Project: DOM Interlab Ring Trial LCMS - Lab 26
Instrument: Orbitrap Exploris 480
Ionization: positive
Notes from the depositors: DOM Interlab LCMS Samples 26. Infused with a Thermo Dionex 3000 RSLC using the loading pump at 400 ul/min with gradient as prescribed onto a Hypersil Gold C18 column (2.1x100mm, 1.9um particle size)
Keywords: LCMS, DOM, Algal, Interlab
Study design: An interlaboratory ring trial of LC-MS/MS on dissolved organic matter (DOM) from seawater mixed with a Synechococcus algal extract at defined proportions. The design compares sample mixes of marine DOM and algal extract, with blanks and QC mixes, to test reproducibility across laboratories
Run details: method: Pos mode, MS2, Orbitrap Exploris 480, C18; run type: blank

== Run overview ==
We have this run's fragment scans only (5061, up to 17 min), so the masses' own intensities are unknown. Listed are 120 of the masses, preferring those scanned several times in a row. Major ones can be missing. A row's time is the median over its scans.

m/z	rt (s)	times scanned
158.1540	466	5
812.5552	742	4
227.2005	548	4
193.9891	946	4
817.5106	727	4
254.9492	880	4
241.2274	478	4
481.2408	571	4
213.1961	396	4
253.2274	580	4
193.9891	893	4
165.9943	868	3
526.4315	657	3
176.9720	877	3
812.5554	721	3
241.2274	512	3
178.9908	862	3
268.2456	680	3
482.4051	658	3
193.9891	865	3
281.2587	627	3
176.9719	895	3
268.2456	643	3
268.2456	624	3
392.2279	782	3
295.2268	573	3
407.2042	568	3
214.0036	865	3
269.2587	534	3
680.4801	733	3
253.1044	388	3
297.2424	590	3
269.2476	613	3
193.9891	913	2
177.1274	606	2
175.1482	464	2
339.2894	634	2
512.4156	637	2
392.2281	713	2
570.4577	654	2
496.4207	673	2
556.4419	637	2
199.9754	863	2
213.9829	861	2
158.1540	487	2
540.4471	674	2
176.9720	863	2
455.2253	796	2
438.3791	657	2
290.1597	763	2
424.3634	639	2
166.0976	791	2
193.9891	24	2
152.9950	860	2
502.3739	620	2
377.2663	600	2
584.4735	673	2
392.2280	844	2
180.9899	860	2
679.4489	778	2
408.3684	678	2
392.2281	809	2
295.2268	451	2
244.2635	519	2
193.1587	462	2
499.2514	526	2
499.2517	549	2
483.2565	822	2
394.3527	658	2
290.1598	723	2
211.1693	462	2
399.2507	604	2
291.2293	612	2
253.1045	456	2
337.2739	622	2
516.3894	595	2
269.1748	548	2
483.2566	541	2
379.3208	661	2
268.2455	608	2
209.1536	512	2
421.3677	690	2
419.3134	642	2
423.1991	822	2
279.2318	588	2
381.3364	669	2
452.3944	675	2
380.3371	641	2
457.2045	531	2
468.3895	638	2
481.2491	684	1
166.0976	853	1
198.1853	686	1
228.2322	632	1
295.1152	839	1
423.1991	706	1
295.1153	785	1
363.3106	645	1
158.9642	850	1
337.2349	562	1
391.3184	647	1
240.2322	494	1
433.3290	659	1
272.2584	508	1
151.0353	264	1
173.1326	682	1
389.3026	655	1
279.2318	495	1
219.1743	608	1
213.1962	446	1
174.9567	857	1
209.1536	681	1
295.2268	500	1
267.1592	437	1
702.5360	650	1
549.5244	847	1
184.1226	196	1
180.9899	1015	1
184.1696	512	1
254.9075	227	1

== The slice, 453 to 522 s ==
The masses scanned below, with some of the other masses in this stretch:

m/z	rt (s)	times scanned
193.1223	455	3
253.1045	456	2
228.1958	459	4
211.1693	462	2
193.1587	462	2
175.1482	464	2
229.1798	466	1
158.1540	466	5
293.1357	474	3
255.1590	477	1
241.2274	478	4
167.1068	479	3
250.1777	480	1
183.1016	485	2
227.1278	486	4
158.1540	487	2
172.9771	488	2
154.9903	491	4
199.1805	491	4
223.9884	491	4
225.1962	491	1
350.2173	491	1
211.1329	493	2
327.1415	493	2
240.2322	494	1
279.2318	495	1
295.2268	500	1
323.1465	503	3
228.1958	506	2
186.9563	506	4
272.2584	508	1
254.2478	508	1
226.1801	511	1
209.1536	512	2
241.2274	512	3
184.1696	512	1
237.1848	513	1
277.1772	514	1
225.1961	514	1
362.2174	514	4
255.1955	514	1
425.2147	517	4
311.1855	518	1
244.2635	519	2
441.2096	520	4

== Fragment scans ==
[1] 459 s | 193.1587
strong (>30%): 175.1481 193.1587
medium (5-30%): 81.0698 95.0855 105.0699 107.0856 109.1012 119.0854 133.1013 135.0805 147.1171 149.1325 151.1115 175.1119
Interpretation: Composition C13H21O+; not identified further. Possibly formed in the source.
Peak assignments: 81.0698: C6H9+ (C7H12O lost) | 95.0855: C7H11+ (C6H10O lost) | 105.0699: C8H9+ (C5H12O lost) | 107.0856: C8H11+ (C5H10O lost) | 109.1012: C8H13+ (C5H8O lost) | 119.0854: C9H11+ (C4H10O lost) | 133.1013: C10H13+ (C3H8O lost) | 135.0805: C9H11O+ (C4H10 lost) | 147.1171: C11H15+ (C2H6O lost) | 149.1325: C11H17+ (C2H4O lost) | 151.1115: C10H15O+ (C3H6 lost) | 175.1481: C13H19+ (H2O lost) | 193.1587: C13H21O+ (precursor)

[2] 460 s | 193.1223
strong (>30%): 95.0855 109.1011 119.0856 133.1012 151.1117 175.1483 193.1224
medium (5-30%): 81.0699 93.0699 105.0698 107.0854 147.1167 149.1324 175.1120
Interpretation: Composition C12H17O2+; not identified further.
Peak assignments: 81.0699: C6H9+ (C6H8O2 lost) | 93.0699: C7H9+ (C5H8O2 lost) | 95.0855: C7H11+ (C5H6O2 lost) | 105.0698: C8H9+ (C4H8O2 lost) | 107.0854: C8H11+ (C4H6O2 lost) | 109.1011: C8H13+ (C4H4O2 lost) | 119.0856: C9H11+ (C3H6O2 lost) | 133.1012: C10H13+ (C2H4O2 lost) | 147.1167: C11H15+ (CH2O2 lost) | 149.1324: C11H17+ (CO2 lost) | 151.1117: C10H15O+ (C2H2O lost) | 175.1120: C12H15O+ (H2O lost) | 193.1224: C12H17O2+ (precursor)

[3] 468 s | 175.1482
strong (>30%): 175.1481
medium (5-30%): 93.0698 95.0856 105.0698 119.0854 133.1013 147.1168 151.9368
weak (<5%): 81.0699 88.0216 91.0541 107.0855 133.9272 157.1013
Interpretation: Composition C13H19+; not identified further.
Peak assignments: 81.0699: C6H9+ (C7H10 lost) | 91.0541: C7H7+ (C6H12 lost) | 93.0698: C7H9+ (C6H10 lost) | 95.0856: C7H11+ (C6H8 lost) | 105.0698: C8H9+ (C5H10 lost) | 107.0855: C8H11+ (C5H8 lost) | 119.0854: C9H11+ (C4H8 lost) | 133.1013: C10H13+ (C3H6 lost) | 147.1168: C11H15+ (C2H4 lost) | 175.1481: C13H19+ (precursor)

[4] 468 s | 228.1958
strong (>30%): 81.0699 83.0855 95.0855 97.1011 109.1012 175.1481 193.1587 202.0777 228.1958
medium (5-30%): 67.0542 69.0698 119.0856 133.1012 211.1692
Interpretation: Composition C13H26NO2+; not identified further. Class: Fatty Acyls.
Peak assignments: 67.0542: C5H7+ (C8H19NO2 lost) | 69.0698: C5H9+ (C8H17NO2 lost) | 81.0699: C6H9+ (C7H17NO2 lost) | 83.0855: C6H11+ (C7H15NO2 lost) | 95.0855: C7H11+ (C6H15NO2 lost) | 97.1011: C7H13+ (C6H13NO2 lost) | 109.1012: C8H13+ (C5H13NO2 lost) | 119.0856: C9H11+ | 133.1012: C10H13+ | 175.1481: C13H19+ (2 H2O + NH3 lost) | 193.1587: C13H21O+ (H2O + NH3 lost) | 211.1692: C13H23O2+ (NH3 lost) | 228.1958: C13H26NO2+ (precursor)

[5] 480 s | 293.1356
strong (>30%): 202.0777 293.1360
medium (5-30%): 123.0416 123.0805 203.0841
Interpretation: Ion formula probably C14H22NaO5+. This ion alone may not settle the call. Some main peaks are unassigned, so the spectrum may be mixed.

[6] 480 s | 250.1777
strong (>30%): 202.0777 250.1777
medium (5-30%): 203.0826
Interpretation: Composition C13H25NNaO2+; not identified further. This ion alone may not settle the call.

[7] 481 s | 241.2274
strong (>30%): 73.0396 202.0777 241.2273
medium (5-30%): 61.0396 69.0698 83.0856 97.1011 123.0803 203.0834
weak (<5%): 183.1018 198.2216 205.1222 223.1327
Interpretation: Ion formula probably C14H29N2O+.
Peak assignments: 69.0698: C5H9+ (C9H20N2O lost) | 73.0396: C2H5N2O+ (C12H24 lost) | 83.0856: C6H11+ (C8H18N2O lost) | 97.1011: C7H13+ (C7H16N2O lost) | 198.2216: C13H28N+ (HNCO lost) | 241.2273: C14H29N2O+ (precursor)

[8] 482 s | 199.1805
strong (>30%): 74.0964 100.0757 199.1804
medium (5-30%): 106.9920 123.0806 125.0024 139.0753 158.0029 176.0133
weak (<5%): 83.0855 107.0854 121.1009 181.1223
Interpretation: Tentatively 3-cyclohexyl-1,1-diethylurea, CCN(CC)C(=O)NC1CCCCC1 or a related isomer (C11H22N2O, [M+H]+). Class: Organic carbonic acids and derivatives.
Structure candidates for C11H22N2O [M+H]+, most likely first: 3-cyclohexyl-1,1-diethylurea, CCN(CC)C(=O)NC1CCCCC1 47% | other 53%
Peak assignments: 74.0964: C4H12N+ (C7H11NO lost) | 83.0855: C6H11+ (C5H12N2O lost) | 100.0757: C5H10NO+ (C6H13N lost) | 107.0854: C8H11+ | 121.1009: C9H13+ | 199.1804: C11H23N2O+ (precursor)

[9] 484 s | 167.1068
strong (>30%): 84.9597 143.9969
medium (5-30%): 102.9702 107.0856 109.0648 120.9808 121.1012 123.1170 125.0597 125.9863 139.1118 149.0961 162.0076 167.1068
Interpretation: Ion formula probably C10H15O2+. Some main peaks are unassigned, so the spectrum may be mixed.

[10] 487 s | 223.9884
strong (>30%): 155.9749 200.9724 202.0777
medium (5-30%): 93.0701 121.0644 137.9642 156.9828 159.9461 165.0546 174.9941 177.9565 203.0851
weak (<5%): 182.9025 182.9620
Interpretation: Reads as metal adduct ion.

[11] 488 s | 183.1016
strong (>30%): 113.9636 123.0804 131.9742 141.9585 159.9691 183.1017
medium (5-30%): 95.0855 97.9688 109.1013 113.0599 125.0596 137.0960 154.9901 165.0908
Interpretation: Ion C10H15O3+, likely [M+H]+ of C10H14O3; structure open. Some main peaks are unassigned, so the spectrum may be mixed.

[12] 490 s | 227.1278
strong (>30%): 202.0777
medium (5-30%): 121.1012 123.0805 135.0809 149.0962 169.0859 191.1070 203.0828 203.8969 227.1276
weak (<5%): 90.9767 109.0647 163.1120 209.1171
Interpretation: Ion C12H19O4+, likely [M+H]+ of C12H18O4; structure open. Some main peaks are unassigned, so the spectrum may be mixed.

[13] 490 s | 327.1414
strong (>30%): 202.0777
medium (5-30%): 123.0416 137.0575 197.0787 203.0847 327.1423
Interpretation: Ion formula probably C14H24NaO7+. This spectrum alone may not be enough to confirm it. Some main peaks are unassigned, so the spectrum may be mixed.

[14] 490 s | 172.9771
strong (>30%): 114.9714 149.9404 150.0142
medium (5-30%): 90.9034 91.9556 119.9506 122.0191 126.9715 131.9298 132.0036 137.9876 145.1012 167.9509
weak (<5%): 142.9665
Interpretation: Reads as inorganic or metal-containing ion.

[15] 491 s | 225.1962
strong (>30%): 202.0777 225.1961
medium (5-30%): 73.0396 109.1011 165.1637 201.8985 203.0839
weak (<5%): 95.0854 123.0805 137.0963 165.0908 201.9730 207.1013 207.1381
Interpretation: Ion formula probably C13H25N2O+.

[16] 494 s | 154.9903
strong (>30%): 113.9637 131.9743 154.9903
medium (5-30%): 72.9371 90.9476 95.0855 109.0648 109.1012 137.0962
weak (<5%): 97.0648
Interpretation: Likely iron adduct ion: FeC4H7N2O+.

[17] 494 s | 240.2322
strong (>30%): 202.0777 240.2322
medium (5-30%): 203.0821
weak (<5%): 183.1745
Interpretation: Composition C15H30NO+; not identified further. Possibly formed in the source.

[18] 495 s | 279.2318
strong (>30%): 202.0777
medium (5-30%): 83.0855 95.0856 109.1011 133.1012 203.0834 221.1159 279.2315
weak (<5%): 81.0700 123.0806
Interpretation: Ion formula probably C18H31O2+. This spectrum alone may not be enough to confirm it.

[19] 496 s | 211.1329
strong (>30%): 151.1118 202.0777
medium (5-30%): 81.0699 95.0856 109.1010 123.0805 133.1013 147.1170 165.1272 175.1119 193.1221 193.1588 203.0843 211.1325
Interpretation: Ion C12H19O3+, likely [M+H]+ of C12H18O3; structure open.
Peak assignments: 81.0699: C6H9+ (C6H10O3 lost) | 95.0856: C7H11+ (C5H8O3 lost) | 109.1010: C8H13+ (C4H6O3 lost) | 133.1013: C10H13+ (C2H6O3 lost) | 147.1170: C11H15+ (CH2O2 + H2O lost) | 151.1118: C10H15O+ (C2H4O2 lost) | 165.1272: C11H17O+ (CH2O2 lost) | 175.1119: C12H15O+ (2 H2O lost) | 193.1221: C12H17O2+ (H2O lost) | 211.1325: C12H19O3+ (precursor)

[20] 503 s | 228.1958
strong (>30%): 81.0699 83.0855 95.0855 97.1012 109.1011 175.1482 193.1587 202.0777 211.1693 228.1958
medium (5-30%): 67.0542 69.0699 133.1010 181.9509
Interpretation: Composition C13H26NO2+; not identified further.
Peak assignments: 67.0542: C5H7+ (C8H19NO2 lost) | 69.0699: C5H9+ (C8H17NO2 lost) | 81.0699: C6H9+ (C7H17NO2 lost) | 83.0855: C6H11+ (C7H15NO2 lost) | 95.0855: C7H11+ (C6H15NO2 lost) | 97.1012: C7H13+ (C6H13NO2 lost) | 109.1011: C8H13+ (C5H13NO2 lost) | 133.1010: C10H13+ | 175.1482: C13H19+ (2 H2O + NH3 lost) | 193.1587: C13H21O+ (H2O + NH3 lost) | 211.1693: C13H23O2+ (NH3 lost) | 228.1958: C13H26NO2+ (precursor)

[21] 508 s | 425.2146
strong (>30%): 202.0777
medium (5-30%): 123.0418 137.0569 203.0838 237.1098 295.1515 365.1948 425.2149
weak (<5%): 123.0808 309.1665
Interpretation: Candidate ion formulas, none certain: C20H34NaO8+ 0.65. If right, neutral C20H34O8, [M+Na]+. Assuming C20H34NaO8+: fragments: 365.1948 C20H29O6+, 309.1665 C15H26NaO5+, 295.1515 C14H24NaO5+, 237.1098 C11H18NaO4+, 137.0569 C6H10NaO2+, 123.0418 C5H8NaO2+.

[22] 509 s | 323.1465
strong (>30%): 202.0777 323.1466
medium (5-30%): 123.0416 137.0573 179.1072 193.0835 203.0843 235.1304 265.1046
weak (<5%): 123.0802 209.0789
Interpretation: Ion formula probably C15H24NaO6+.

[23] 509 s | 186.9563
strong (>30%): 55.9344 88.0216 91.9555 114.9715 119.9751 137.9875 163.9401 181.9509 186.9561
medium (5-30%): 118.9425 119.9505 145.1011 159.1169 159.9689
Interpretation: Reads as inorganic or metal-containing ion.

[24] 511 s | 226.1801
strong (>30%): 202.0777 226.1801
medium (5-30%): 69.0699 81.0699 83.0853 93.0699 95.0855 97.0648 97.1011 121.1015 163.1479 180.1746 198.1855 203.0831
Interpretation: Composition C13H24NO2+; not identified further.

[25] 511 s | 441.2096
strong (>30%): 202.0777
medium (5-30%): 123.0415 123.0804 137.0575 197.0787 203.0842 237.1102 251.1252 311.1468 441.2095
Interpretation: Candidate ion formulas, none certain: C20H34NaO9+ 0.64. If right, neutral C20H34O9, [M+Na]+. Assuming C20H34NaO9+: assigned product ions: 311.1468 C14H24NaO6+, 251.1252 C12H20NaO4+, 237.1102 C11H18NaO4+, 197.0787 C8H14NaO4+, 137.0575 C6H10NaO2+, 123.0415 C5H8NaO2+.

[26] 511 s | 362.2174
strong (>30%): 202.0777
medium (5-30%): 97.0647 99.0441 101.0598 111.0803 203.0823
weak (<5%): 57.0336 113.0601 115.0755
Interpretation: Ion formula probably C17H32NO7+. This ion alone may not settle the call. Some main peaks are unassigned, so the spectrum may be mixed.

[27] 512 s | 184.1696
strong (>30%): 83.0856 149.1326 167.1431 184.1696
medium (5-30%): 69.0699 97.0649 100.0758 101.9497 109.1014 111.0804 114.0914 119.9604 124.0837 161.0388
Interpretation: Composition C11H22NO+; not identified further.
Structure candidates for C11H23NO2 [M+H-H2O]+, most likely first: 3-hydroxyundecanamide, CCCCCCCCC(O)CC(N)=O 18% | other 82%
Peak assignments: 69.0699: C5H9+ (C6H13NO lost) | 83.0856: C6H11+ (C5H11NO lost) | 97.0649: C6H9O+ (C5H13N lost) | 100.0758: C5H10NO+ (C6H12 lost) | 109.1014: C8H13+ (C3H9NO lost) | 111.0804: C7H11O+ (C4H11N lost) | 114.0914: C6H12NO+ (C5H10 lost) | 149.1326: C11H17+ (H2O + NH3 lost) | 167.1431: C11H19O+ (NH3 lost) | 184.1696: C11H22NO+ (precursor)

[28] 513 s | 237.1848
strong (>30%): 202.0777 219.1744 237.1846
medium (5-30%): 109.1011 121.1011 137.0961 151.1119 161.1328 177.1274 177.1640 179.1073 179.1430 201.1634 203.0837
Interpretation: Ion C15H25O2+, likely [M+H]+ of C15H24O2; structure open.
Peak assignments: 109.1011: C8H13+ (C7H12O2 lost) | 121.1011: C9H13+ (C6H12O2 lost) | 137.0961: C9H13O+ (C6H12O lost) | 151.1119: C10H15O+ (C5H10O lost) | 161.1328: C12H17+ (C3H8O2 lost) | 177.1274: C12H17O+ (C3H8O lost) | 177.1640: C13H21+ (C2H4O2 lost) | 179.1073: C11H15O2+ (C4H10 lost) | 179.1430: C12H19O+ (C3H6O lost) | 201.1634: C15H21+ (2 H2O lost) | 219.1744: C15H23O+ (H2O lost) | 237.1846: C15H25O2+ (precursor)

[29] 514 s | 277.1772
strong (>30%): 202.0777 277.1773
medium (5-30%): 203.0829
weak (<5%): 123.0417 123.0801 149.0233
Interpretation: Composition C15H26NaO3+; not identified further. This ion alone may not settle the call.

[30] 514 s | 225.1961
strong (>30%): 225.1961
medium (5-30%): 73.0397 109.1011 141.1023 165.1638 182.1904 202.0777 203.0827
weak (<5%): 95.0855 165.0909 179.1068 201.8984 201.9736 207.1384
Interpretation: Ion formula probably C13H25N2O+.

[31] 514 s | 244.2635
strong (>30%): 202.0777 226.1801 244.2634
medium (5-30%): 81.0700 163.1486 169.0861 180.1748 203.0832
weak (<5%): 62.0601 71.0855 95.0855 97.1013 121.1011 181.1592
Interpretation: Ion formula probably C15H34NO+. This spectrum alone may not be enough to confirm it. Some main peaks are unassigned, so the spectrum may be mixed.

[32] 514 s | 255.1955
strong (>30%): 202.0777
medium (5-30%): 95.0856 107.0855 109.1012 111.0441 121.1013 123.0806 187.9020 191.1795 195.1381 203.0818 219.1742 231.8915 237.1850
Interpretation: Ion C15H27O3+, likely [M+H]+ of C15H26O3; structure open. Some main peaks are unassigned, so the spectrum may be mixed.

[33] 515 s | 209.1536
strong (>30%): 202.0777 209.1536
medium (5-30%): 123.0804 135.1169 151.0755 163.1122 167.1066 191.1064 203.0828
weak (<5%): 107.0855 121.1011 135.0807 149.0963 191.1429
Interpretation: Ion C13H21O2+, likely [M+H]+ of C13H20O2; structure open.

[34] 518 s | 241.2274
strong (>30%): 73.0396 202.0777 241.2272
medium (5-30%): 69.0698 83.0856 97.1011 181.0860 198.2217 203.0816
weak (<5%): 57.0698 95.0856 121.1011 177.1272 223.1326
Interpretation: Ion formula probably C14H29N2O+.
Peak assignments: 57.0698: C4H9+ (C10H20N2O lost) | 69.0698: C5H9+ (C9H20N2O lost) | 73.0396: C2H5N2O+ (C12H24 lost) | 83.0856: C6H11+ (C8H18N2O lost) | 95.0856: C7H11+ (C7H18N2O lost) | 97.1011: C7H13+ (C7H16N2O lost) | 121.1011: C9H13+ | 198.2217: C13H28N+ (HNCO lost) | 241.2272: C14H29N2O+ (precursor)

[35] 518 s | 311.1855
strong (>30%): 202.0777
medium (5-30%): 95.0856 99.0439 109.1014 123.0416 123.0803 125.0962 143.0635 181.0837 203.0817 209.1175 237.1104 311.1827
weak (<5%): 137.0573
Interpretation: Composition C17H27O5+; not identified further. This scan alone may not settle the call. Some main peaks are unassigned, so the spectrum may be mixed.

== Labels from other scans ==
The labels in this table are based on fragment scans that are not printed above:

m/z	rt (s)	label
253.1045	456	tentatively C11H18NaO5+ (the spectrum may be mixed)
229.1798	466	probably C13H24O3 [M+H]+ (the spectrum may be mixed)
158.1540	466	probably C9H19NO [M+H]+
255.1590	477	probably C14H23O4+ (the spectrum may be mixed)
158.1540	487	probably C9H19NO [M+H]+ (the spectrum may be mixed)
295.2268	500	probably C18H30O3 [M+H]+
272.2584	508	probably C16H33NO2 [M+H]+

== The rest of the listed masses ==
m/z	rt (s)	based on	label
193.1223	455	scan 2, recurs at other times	C12H17O2+ (perhaps background, or a peak's tail)
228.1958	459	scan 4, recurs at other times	C13H26NO2+ (perhaps background, or a peak's tail)
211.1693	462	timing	probably [M+H-H2O]+ of the molecule that gives 229.1798 (C13H24O3)
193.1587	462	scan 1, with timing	probably [M+H-2H2O]+ of the molecule that gives 229.1798 (C13H24O3)
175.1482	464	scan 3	C13H19+
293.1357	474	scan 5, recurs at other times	tentatively C14H22NaO5+ (the spectrum may be mixed) (perhaps background, or a peak's tail)
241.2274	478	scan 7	tentatively C14H29N2O+
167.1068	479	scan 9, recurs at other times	tentatively C10H15O2+ (the spectrum may be mixed) (perhaps background, or a peak's tail)
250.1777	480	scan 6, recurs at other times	probably C13H25NNaO2+ (perhaps background, or a peak's tail)
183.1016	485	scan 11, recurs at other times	probably C10H14O3 [M+H]+ (the spectrum may be mixed) (perhaps background, or a peak's tail)
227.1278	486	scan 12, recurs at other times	probably C12H18O4 [M+H]+ (the spectrum may be mixed) (perhaps background, or a peak's tail)
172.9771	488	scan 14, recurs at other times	probably an inorganic or metal-containing ion (perhaps background, or a peak's tail)
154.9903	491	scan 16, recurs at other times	probably an iron adduct ion (perhaps background, or a peak's tail)
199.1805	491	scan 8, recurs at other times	tentatively 3-cyclohexyl-1,1-diethylurea or an isomer, C11H22N2O [M+H]+ (perhaps background, or a peak's tail)
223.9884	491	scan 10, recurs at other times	probably a metal adduct ion (perhaps background, or a peak's tail)
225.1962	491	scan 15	tentatively C13H25N2O+
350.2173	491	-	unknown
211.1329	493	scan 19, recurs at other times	probably C12H18O3 [M+H]+ (perhaps background, or a peak's tail)
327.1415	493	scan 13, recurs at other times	tentatively C14H24NaO7+ (the spectrum may be mixed) (perhaps background, or a peak's tail)
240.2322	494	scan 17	probably C15H30NO+
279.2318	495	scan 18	tentatively C18H31O2+
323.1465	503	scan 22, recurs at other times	tentatively C15H24NaO6+ (perhaps background, or a peak's tail)
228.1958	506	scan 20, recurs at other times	C13H26NO2+ (perhaps background, or a peak's tail)
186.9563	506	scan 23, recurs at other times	probably an inorganic or metal-containing ion (perhaps background, or a peak's tail)
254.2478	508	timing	probably [M+H-H2O]+ of the molecule that gives 272.2584 (C16H33NO2)
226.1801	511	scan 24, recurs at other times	probably C13H24NO2+ (perhaps background, or a peak's tail)
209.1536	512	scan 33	probably C13H20O2 [M+H]+
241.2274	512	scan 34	tentatively C14H29N2O+
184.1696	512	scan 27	C11H22NO+
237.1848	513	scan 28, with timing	probably [M+H-H2O]+ of the molecule that gives 255.1955 (C15H26O3)
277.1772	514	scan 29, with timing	probably [M+Na]+ of the molecule that gives 255.1955 (C15H26O3)
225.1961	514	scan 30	tentatively C13H25N2O+
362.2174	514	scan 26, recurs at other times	tentatively C17H32NO7+ (the spectrum may be mixed) (perhaps background, or a peak's tail)
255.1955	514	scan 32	probably C15H26O3 [M+H]+ (the spectrum may be mixed)
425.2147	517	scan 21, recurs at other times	unknown (perhaps background, or a peak's tail)
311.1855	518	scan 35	probably C17H27O5+ (the spectrum may be mixed)
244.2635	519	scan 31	tentatively C15H34NO+ (the spectrum may be mixed)
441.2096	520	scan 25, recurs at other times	unknown (perhaps background, or a peak's tail)

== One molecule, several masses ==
- At 466 s, 3 masses probably come from one molecule, C13H24O3: 229.1798 [M+H]+, 211.1693 [M+H-H2O]+ and 193.1587 [M+H-2H2O]+.
- At 508 s, 2 masses probably come from one molecule, C16H33NO2: 272.2584 [M+H]+ and 254.2478 [M+H-H2O]+.
- At 514 s, 3 masses probably come from one molecule, C15H26O3: 255.1955 [M+H]+, 277.1772 [M+Na]+ and 237.1848 [M+H-H2O]+.